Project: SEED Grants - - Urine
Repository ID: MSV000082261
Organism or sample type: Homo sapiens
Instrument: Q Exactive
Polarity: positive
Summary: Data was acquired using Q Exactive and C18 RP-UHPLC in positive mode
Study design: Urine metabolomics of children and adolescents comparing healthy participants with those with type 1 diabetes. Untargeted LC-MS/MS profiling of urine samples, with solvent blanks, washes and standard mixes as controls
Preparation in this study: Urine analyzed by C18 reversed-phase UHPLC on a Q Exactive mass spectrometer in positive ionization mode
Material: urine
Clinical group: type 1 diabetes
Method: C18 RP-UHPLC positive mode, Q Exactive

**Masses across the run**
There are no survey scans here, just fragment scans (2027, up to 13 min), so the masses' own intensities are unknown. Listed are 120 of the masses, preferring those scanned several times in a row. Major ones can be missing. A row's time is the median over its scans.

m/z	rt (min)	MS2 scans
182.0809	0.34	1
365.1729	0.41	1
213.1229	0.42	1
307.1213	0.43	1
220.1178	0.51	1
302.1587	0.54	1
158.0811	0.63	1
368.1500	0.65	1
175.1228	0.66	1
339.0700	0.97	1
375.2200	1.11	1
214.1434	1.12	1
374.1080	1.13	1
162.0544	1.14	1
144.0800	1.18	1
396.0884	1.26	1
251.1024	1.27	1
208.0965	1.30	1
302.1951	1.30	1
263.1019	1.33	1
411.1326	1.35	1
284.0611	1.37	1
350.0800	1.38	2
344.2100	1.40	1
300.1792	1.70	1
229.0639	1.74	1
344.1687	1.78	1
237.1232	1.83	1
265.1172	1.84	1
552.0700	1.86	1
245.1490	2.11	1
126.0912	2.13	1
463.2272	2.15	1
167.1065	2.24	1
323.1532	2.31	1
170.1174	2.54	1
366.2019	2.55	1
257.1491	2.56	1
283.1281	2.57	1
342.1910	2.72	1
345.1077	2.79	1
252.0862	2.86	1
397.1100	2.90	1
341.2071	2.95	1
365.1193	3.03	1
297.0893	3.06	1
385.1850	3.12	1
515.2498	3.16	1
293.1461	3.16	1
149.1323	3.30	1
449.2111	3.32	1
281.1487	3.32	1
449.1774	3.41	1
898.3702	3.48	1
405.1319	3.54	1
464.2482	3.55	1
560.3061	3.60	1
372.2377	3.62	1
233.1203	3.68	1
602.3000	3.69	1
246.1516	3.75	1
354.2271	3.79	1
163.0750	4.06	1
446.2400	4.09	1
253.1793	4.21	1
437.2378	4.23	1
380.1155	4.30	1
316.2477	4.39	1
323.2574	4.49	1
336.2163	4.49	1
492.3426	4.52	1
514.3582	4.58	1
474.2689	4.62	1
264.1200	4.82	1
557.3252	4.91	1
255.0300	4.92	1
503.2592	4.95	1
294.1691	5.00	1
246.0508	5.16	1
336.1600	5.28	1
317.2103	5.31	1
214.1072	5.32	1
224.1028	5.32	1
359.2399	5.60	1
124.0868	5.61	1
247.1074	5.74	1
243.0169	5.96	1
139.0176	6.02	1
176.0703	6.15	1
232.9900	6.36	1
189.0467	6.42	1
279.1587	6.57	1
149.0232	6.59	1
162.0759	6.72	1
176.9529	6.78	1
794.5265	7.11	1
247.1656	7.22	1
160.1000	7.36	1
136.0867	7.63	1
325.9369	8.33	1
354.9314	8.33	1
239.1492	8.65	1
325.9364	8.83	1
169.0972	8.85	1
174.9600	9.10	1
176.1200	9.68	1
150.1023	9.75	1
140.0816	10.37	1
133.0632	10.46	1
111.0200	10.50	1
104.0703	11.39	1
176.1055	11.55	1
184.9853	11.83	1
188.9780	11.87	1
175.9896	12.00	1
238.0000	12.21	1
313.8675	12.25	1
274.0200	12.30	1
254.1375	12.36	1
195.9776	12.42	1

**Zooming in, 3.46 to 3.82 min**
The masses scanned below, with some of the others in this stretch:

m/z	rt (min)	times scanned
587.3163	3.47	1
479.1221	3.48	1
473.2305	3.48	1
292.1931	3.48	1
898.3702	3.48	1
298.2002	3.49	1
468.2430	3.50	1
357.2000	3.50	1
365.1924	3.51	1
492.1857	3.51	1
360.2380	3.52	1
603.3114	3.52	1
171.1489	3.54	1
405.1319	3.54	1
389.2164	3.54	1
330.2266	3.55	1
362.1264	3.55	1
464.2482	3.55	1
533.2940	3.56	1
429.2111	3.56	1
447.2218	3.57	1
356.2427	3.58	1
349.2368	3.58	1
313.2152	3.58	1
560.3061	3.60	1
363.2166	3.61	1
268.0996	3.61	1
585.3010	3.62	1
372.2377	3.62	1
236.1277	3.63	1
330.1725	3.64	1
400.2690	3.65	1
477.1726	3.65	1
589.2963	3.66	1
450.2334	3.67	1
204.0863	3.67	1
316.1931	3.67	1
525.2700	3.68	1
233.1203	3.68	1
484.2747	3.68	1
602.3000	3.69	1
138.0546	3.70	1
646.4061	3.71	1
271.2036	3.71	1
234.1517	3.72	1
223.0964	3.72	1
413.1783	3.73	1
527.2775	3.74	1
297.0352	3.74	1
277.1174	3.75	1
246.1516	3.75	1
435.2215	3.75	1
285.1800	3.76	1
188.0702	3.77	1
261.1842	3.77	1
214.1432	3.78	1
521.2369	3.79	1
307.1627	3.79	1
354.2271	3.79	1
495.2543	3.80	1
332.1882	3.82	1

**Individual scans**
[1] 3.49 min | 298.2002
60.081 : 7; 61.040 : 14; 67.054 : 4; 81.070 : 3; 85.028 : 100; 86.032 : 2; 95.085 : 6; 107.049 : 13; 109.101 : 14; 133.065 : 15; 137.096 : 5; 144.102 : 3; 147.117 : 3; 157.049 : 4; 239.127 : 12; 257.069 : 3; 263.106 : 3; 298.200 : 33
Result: Assigned ions: 133.065 C9H9O+, 109.101 C8H13+, 85.028 C4H5O2+. Fragments are those of a acylcarnitine. Mass fits CAR 9:2, C16H27NO4, as [M+H]+. Double-bond position and branching are not determined.

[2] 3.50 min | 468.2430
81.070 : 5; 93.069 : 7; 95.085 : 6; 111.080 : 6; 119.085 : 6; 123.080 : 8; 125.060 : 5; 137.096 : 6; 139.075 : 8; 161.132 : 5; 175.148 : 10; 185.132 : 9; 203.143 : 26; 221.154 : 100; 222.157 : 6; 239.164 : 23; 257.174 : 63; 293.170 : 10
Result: Assigned ions: 257.174 C14H25O4+, 221.154 C14H21O2+, 203.143 C14H19O+. Ion C20H38NO11+, likely [M+NH4]+ of C20H34O11; structure open. Class: Fatty Acyls.

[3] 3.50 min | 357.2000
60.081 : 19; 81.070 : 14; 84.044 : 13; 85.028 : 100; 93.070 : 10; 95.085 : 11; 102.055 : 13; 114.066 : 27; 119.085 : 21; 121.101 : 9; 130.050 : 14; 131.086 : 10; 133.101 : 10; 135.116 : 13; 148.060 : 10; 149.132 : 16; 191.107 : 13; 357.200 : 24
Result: Small ions: 149.132 C11H17+, 119.085 C9H11+, 114.066 C4H8N3O+, 85.028 C4H5O2+, 60.081 C3H10N+. Commonly read as 85.028 (the acylcarnitine marker), though other structures fit. Ranked ion formulas (unconfirmed): C17H29N2O6+, score 0.16. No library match.

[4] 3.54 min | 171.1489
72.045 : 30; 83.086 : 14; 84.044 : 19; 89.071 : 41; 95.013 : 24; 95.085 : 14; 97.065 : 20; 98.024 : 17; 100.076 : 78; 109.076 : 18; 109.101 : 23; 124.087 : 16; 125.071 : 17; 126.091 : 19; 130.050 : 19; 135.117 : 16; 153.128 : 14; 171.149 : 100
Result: Mass differences fit C2H7N to 126.091. Ion C9H19N2O+, likely [M+H]+ of C9H18N2O; structure open.

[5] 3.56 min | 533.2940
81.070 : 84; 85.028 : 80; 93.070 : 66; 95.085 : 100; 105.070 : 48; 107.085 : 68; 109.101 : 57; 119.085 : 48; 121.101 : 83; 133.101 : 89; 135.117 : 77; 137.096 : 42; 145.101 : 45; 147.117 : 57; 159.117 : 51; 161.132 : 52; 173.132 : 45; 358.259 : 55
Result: Ranked ion formulas (unconfirmed): C26H45O11+, score 0.80. If right, neutral C26H44O11, [M+H]+. Under C26H45O11+: fragments: 133.101 C10H13+, 95.085 C7H11+, 81.070 C6H9+. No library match.

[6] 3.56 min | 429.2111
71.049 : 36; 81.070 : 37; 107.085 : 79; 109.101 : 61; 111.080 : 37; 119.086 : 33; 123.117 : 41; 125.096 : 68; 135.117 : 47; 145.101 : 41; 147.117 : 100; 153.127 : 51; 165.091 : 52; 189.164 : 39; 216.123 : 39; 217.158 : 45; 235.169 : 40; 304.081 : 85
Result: Small ions: 153.127 C10H17O+, 147.117 C11H15+, 125.096 C8H13O+, 109.101 C8H13+, 107.085 C8H11+. No confident formula. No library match.

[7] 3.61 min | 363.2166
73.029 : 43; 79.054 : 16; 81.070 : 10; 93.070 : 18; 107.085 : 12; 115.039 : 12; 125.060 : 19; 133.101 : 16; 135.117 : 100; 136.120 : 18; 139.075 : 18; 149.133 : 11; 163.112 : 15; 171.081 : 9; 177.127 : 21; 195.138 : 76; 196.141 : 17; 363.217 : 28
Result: Peaks explained: 195.138 C12H19O2+, 135.117 C10H15+, 73.029 C3H5O2+. Ion formula probably C21H31O5+.

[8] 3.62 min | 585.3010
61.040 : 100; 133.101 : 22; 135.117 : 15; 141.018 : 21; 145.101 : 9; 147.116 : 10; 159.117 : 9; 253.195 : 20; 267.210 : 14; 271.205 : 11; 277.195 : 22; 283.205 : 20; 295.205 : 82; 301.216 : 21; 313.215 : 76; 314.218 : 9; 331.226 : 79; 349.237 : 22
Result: Small ions: 159.117 C12H15+, 147.116 C11H15+, 145.101 C11H13+, 135.117 C10H15+, 133.101 C10H13+. Ranked ion formulas (unconfirmed): C28H45N2O11+, score 0.29. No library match.

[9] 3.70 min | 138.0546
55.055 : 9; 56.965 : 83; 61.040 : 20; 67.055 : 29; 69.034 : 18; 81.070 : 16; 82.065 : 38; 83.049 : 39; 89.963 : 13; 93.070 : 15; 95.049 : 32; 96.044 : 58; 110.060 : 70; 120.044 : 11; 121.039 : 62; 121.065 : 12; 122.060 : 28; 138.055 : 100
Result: Mass differences fit H2O to 120.044, CO to 110.060, C2H2O to 96.044, HNCO to 95.049. Fragment formulas: 110.060 C6H8NO+, 96.044 C5H6NO+, 95.049 C6H7O+, 83.049 C5H7O+, 82.065 C5H8N+, 67.055 C5H7+. The ion is C7H8NO2+.

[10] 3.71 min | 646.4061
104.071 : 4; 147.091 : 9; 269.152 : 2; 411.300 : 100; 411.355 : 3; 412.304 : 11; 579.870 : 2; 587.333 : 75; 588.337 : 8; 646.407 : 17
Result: Mass differences fit C3H9N to 587.333. Small ions: 147.091 C9H11N2+. No confident formula. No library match.

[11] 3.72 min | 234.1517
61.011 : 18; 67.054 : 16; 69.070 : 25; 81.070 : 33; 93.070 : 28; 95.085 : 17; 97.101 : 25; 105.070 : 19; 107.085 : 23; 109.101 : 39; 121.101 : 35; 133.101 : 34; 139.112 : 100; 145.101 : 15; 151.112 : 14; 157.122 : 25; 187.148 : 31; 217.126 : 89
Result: Ion formula probably C11H24NO2S+.

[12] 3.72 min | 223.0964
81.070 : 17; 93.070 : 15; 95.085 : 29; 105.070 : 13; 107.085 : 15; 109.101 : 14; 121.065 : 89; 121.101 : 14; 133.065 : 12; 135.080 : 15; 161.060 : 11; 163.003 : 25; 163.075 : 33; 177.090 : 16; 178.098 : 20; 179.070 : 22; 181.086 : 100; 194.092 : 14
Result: Mass differences fit C2H2O to 181.086, CH2O2 to 177.090, C2H4O2 to 163.075. Fragments: 181.086 C10H13O3+, 163.075 C10H11O2+, 121.065 C8H9O+, 95.085 C7H11+. Ion C12H15O4+, likely [M+H]+ of C12H14O4; structure open.

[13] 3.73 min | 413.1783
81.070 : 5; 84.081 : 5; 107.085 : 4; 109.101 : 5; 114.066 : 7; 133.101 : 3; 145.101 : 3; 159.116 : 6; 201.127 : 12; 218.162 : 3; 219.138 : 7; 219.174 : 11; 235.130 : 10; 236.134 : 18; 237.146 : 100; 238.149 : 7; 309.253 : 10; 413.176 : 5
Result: Mass differences fit C6H8O6 to 237.146. Ion C18H30NaO9+, likely [M+Na]+ of C18H30O9; structure open. This ion alone may not settle the call.

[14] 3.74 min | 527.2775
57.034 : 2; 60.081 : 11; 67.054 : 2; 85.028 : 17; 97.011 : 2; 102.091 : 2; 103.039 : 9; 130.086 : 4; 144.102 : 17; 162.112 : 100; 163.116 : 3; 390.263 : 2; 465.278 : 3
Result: Small ions: 162.112 C7H16NO3+, 144.102 C7H14NO2+, 103.039 C4H7O3+, 85.028 C4H5O2+, 60.081 C3H10N+. Commonly read as 85.028 (the acylcarnitine marker), though other structures fit. Ranked ion formulas (unconfirmed): C26H43N2O7S+, score 0.36. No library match.

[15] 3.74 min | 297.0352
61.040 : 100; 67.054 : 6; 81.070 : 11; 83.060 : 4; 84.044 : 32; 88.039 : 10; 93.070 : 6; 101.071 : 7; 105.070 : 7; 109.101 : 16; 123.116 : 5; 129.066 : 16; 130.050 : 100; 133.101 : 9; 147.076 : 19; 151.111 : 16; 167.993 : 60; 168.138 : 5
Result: Mass differences fit C5H7NO3 to 167.993. Small ions: 93.070 C7H9+, 88.039 C3H6NO2+, 84.044 C4H6NO+, 81.070 C6H9+, 67.054 C5H7+. Commonly read as 84.044 (glutamate or glutamine fragment), though other structures fit. Ranked ion formulas (unconfirmed): C11H9N2O8+, score 0.63; C12H13N2O3S2+, score 0.33. If right, neutral C11H8N2O8, [M+H]+. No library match.

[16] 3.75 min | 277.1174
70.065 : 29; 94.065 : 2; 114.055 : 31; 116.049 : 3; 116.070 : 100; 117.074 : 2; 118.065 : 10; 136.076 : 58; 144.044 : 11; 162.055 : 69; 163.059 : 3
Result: Fragment formulas: 162.055 C9H8NO2+, 116.070 C5H10NO2+. Ion C14H17N2O4+, likely [M+H]+ of C14H16N2O4; structure open. Class: Organooxygen compounds.
Structure candidates for C14H16N2O4 [M+H]+, most likely first: 24% CC(=O)c1ccccc1NC(=O)N1CCCC1C(=O)O (in silico); 76% something else

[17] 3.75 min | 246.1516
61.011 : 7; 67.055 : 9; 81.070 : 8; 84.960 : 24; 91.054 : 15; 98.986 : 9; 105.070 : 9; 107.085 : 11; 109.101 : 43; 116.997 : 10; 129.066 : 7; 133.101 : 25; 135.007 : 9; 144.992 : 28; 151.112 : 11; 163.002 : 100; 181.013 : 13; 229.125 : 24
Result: Mass differences fit NH3 to 229.125. Fragment formulas: 229.125 C12H21O2S+, 133.101 C10H13+, 109.101 C8H13+, 91.054 C7H7+. Ion C12H24NO2S+, likely [M+NH4]+ of C12H20O2S; structure open. Much of the strong signal is not assigned to this ion.

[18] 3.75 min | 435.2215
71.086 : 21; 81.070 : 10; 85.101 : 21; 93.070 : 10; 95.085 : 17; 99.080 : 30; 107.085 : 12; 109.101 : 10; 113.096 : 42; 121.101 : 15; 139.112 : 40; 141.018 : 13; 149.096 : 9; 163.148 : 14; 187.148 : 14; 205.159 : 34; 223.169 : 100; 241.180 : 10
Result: Fragment formulas: 223.169 C14H23O2+, 205.159 C14H21O+, 139.112 C9H15O+, 113.096 C7H13O+, 99.080 C6H11O+, 71.086 C5H11+. Ion C20H35O10+, likely [M+H]+ of C20H34O10; structure open. Class: Fatty Acyls.

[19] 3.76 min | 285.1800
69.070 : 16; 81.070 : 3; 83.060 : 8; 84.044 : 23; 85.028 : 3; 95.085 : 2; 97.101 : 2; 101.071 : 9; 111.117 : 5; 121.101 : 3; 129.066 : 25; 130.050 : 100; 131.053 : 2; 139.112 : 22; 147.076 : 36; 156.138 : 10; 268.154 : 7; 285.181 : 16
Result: Assigned ions: 147.076 C5H11N2O3+, 130.050 C5H8NO3+. The ion is C14H25N2O4+. Class: Carboxylic acids and derivatives.

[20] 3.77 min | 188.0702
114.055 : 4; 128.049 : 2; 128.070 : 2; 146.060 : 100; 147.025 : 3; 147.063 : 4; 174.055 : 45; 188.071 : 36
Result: Peaks explained: 174.055 C10H8NO2+, 146.060 C9H8NO+. The ion is C11H10NO2+.

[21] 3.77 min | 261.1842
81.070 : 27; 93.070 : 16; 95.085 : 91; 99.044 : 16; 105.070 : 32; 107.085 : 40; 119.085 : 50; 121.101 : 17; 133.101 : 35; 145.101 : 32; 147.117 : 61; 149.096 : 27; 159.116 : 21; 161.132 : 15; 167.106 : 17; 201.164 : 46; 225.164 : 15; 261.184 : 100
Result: The ion is C17H25O2+.

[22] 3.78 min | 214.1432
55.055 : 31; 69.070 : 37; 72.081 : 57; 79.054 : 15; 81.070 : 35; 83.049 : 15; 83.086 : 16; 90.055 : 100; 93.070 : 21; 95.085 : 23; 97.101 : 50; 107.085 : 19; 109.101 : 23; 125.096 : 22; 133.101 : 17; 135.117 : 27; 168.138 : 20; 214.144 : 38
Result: Fragment formulas: 97.101 C7H13+, 90.055 C3H8NO2+, 72.081 C4H10N+, 69.070 C5H9+. Ion C11H20NO3+, likely [M+H]+ of C11H19NO3; structure open. Class: Carboxylic acids and derivatives.

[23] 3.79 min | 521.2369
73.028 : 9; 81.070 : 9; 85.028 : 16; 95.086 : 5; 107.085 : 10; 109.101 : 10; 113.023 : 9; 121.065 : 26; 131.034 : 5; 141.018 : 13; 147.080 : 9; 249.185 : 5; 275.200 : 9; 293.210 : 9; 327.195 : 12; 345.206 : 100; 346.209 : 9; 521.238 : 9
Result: Peaks explained: 345.206 C21H29O4+, 141.018 C6H5O4+, 121.065 C8H9O+, 85.028 C4H5O2+. Ion C27H37O10+, likely [M+H]+ of C27H36O10; structure open. Class: Steroids and steroid derivatives.
Structure candidates for C27H36O10 [M+H]+, most likely first: 9% CC12CCC(=O)C=C1CCC1C2C(=O)CC2(C)C(C(=O)COC3OC(C(=O)O)C(O)C(O)C3O)CCC12 (in silico); 3% CC12CCC(=O)C=C1C(=O)CC1C2CCC2(C)C(C(=O)COC3OC(C(=O)O)C(O)C(O)C3O)CCC12; 3% CC12CCC(=O)C=C1CCC1C2C(=O)CC2(C)C(C(=O)COC(=O)C(O)C(O)C(O)C(O)C=O)CCC12 (in silico); 85% something else

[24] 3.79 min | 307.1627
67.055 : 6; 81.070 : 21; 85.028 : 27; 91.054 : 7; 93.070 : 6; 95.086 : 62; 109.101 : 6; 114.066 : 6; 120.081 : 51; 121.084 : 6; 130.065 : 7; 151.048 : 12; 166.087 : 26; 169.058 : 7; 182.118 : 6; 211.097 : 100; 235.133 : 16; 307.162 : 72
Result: Assigned product ions: 211.097 C11H15O4+, 166.087 C9H12NO2+, 120.081 C8H10N+, 95.086 C7H11+, 85.028 C4H5O2+, 81.070 C6H9+. Ion C14H24N2NaO4+, likely [M+Na]+ of C14H24N2O4; structure open. Class: Carboxylic acids and derivatives.

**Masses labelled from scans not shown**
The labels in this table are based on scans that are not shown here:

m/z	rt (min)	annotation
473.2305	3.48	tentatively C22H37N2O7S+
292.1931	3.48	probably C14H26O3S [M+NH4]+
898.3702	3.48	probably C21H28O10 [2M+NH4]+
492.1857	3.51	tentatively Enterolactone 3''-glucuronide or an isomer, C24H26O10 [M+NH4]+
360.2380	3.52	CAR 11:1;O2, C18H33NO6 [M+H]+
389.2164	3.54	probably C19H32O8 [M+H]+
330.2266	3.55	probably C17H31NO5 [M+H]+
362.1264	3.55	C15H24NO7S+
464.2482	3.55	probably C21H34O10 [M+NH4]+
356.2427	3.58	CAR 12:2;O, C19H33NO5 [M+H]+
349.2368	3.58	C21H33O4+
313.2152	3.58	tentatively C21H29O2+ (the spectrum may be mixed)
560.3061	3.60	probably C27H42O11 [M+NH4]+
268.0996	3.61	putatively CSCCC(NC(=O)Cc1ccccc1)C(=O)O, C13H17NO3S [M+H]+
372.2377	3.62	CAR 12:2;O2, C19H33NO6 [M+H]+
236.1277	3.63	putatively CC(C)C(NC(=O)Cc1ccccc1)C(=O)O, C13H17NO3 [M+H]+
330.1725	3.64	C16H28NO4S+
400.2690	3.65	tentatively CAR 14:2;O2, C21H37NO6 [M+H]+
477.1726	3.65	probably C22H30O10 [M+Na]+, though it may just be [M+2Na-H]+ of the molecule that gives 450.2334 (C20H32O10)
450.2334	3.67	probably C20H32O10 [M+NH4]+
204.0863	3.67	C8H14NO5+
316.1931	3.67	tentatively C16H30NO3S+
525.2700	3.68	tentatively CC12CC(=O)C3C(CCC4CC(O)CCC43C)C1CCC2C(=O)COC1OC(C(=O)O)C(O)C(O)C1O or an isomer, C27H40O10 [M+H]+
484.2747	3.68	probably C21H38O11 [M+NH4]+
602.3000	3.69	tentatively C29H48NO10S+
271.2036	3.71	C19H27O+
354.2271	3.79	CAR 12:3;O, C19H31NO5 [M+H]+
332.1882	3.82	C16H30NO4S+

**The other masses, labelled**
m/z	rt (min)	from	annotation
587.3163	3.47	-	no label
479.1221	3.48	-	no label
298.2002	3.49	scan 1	CAR 9:2, C16H27NO4 [M+H]+
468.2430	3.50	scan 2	probably C20H34O11 [M+NH4]+
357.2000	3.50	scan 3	no label
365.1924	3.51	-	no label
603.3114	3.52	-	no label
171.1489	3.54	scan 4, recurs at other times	probably C9H18N2O [M+H]+ (perhaps background, or a peak's tail)
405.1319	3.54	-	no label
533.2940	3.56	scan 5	no label
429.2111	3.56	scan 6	no label
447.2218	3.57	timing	probably [M+H]+ of the molecule that gives 464.2482 (C21H34O10)
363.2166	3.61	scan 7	tentatively C21H31O5+
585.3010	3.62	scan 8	no label
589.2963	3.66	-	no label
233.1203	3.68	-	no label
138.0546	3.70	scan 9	C7H8NO2+
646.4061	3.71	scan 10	no label
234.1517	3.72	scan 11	tentatively C11H24NO2S+
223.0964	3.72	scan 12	probably C12H14O4 [M+H]+
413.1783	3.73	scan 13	probably C18H30O9 [M+Na]+
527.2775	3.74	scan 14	no label
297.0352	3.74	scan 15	no label
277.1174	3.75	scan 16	probably C14H16N2O4 [M+H]+
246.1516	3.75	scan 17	probably C12H20O2S [M+NH4]+ (the spectrum may be mixed)
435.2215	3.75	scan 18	probably C20H34O10 [M+H]+
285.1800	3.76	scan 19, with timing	probably [M+H]+ of the molecule that gives 307.1627 (C14H24N2O4)
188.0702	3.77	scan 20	C11H10NO2+
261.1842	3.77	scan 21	C17H25O2+
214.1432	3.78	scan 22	probably C11H19NO3 [M+H]+
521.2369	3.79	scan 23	probably C27H36O10 [M+H]+
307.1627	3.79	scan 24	probably C14H24N2O4 [M+Na]+
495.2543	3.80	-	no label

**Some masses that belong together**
- At 3.55 min, 2 masses probably come from one molecule, C21H34O10: 464.2482 [M+NH4]+ and 447.2218 [M+H]+.
- At 3.79 min, 2 masses probably come from one molecule, C14H24N2O4: 307.1627 [M+Na]+ and 285.1800 [M+H]+.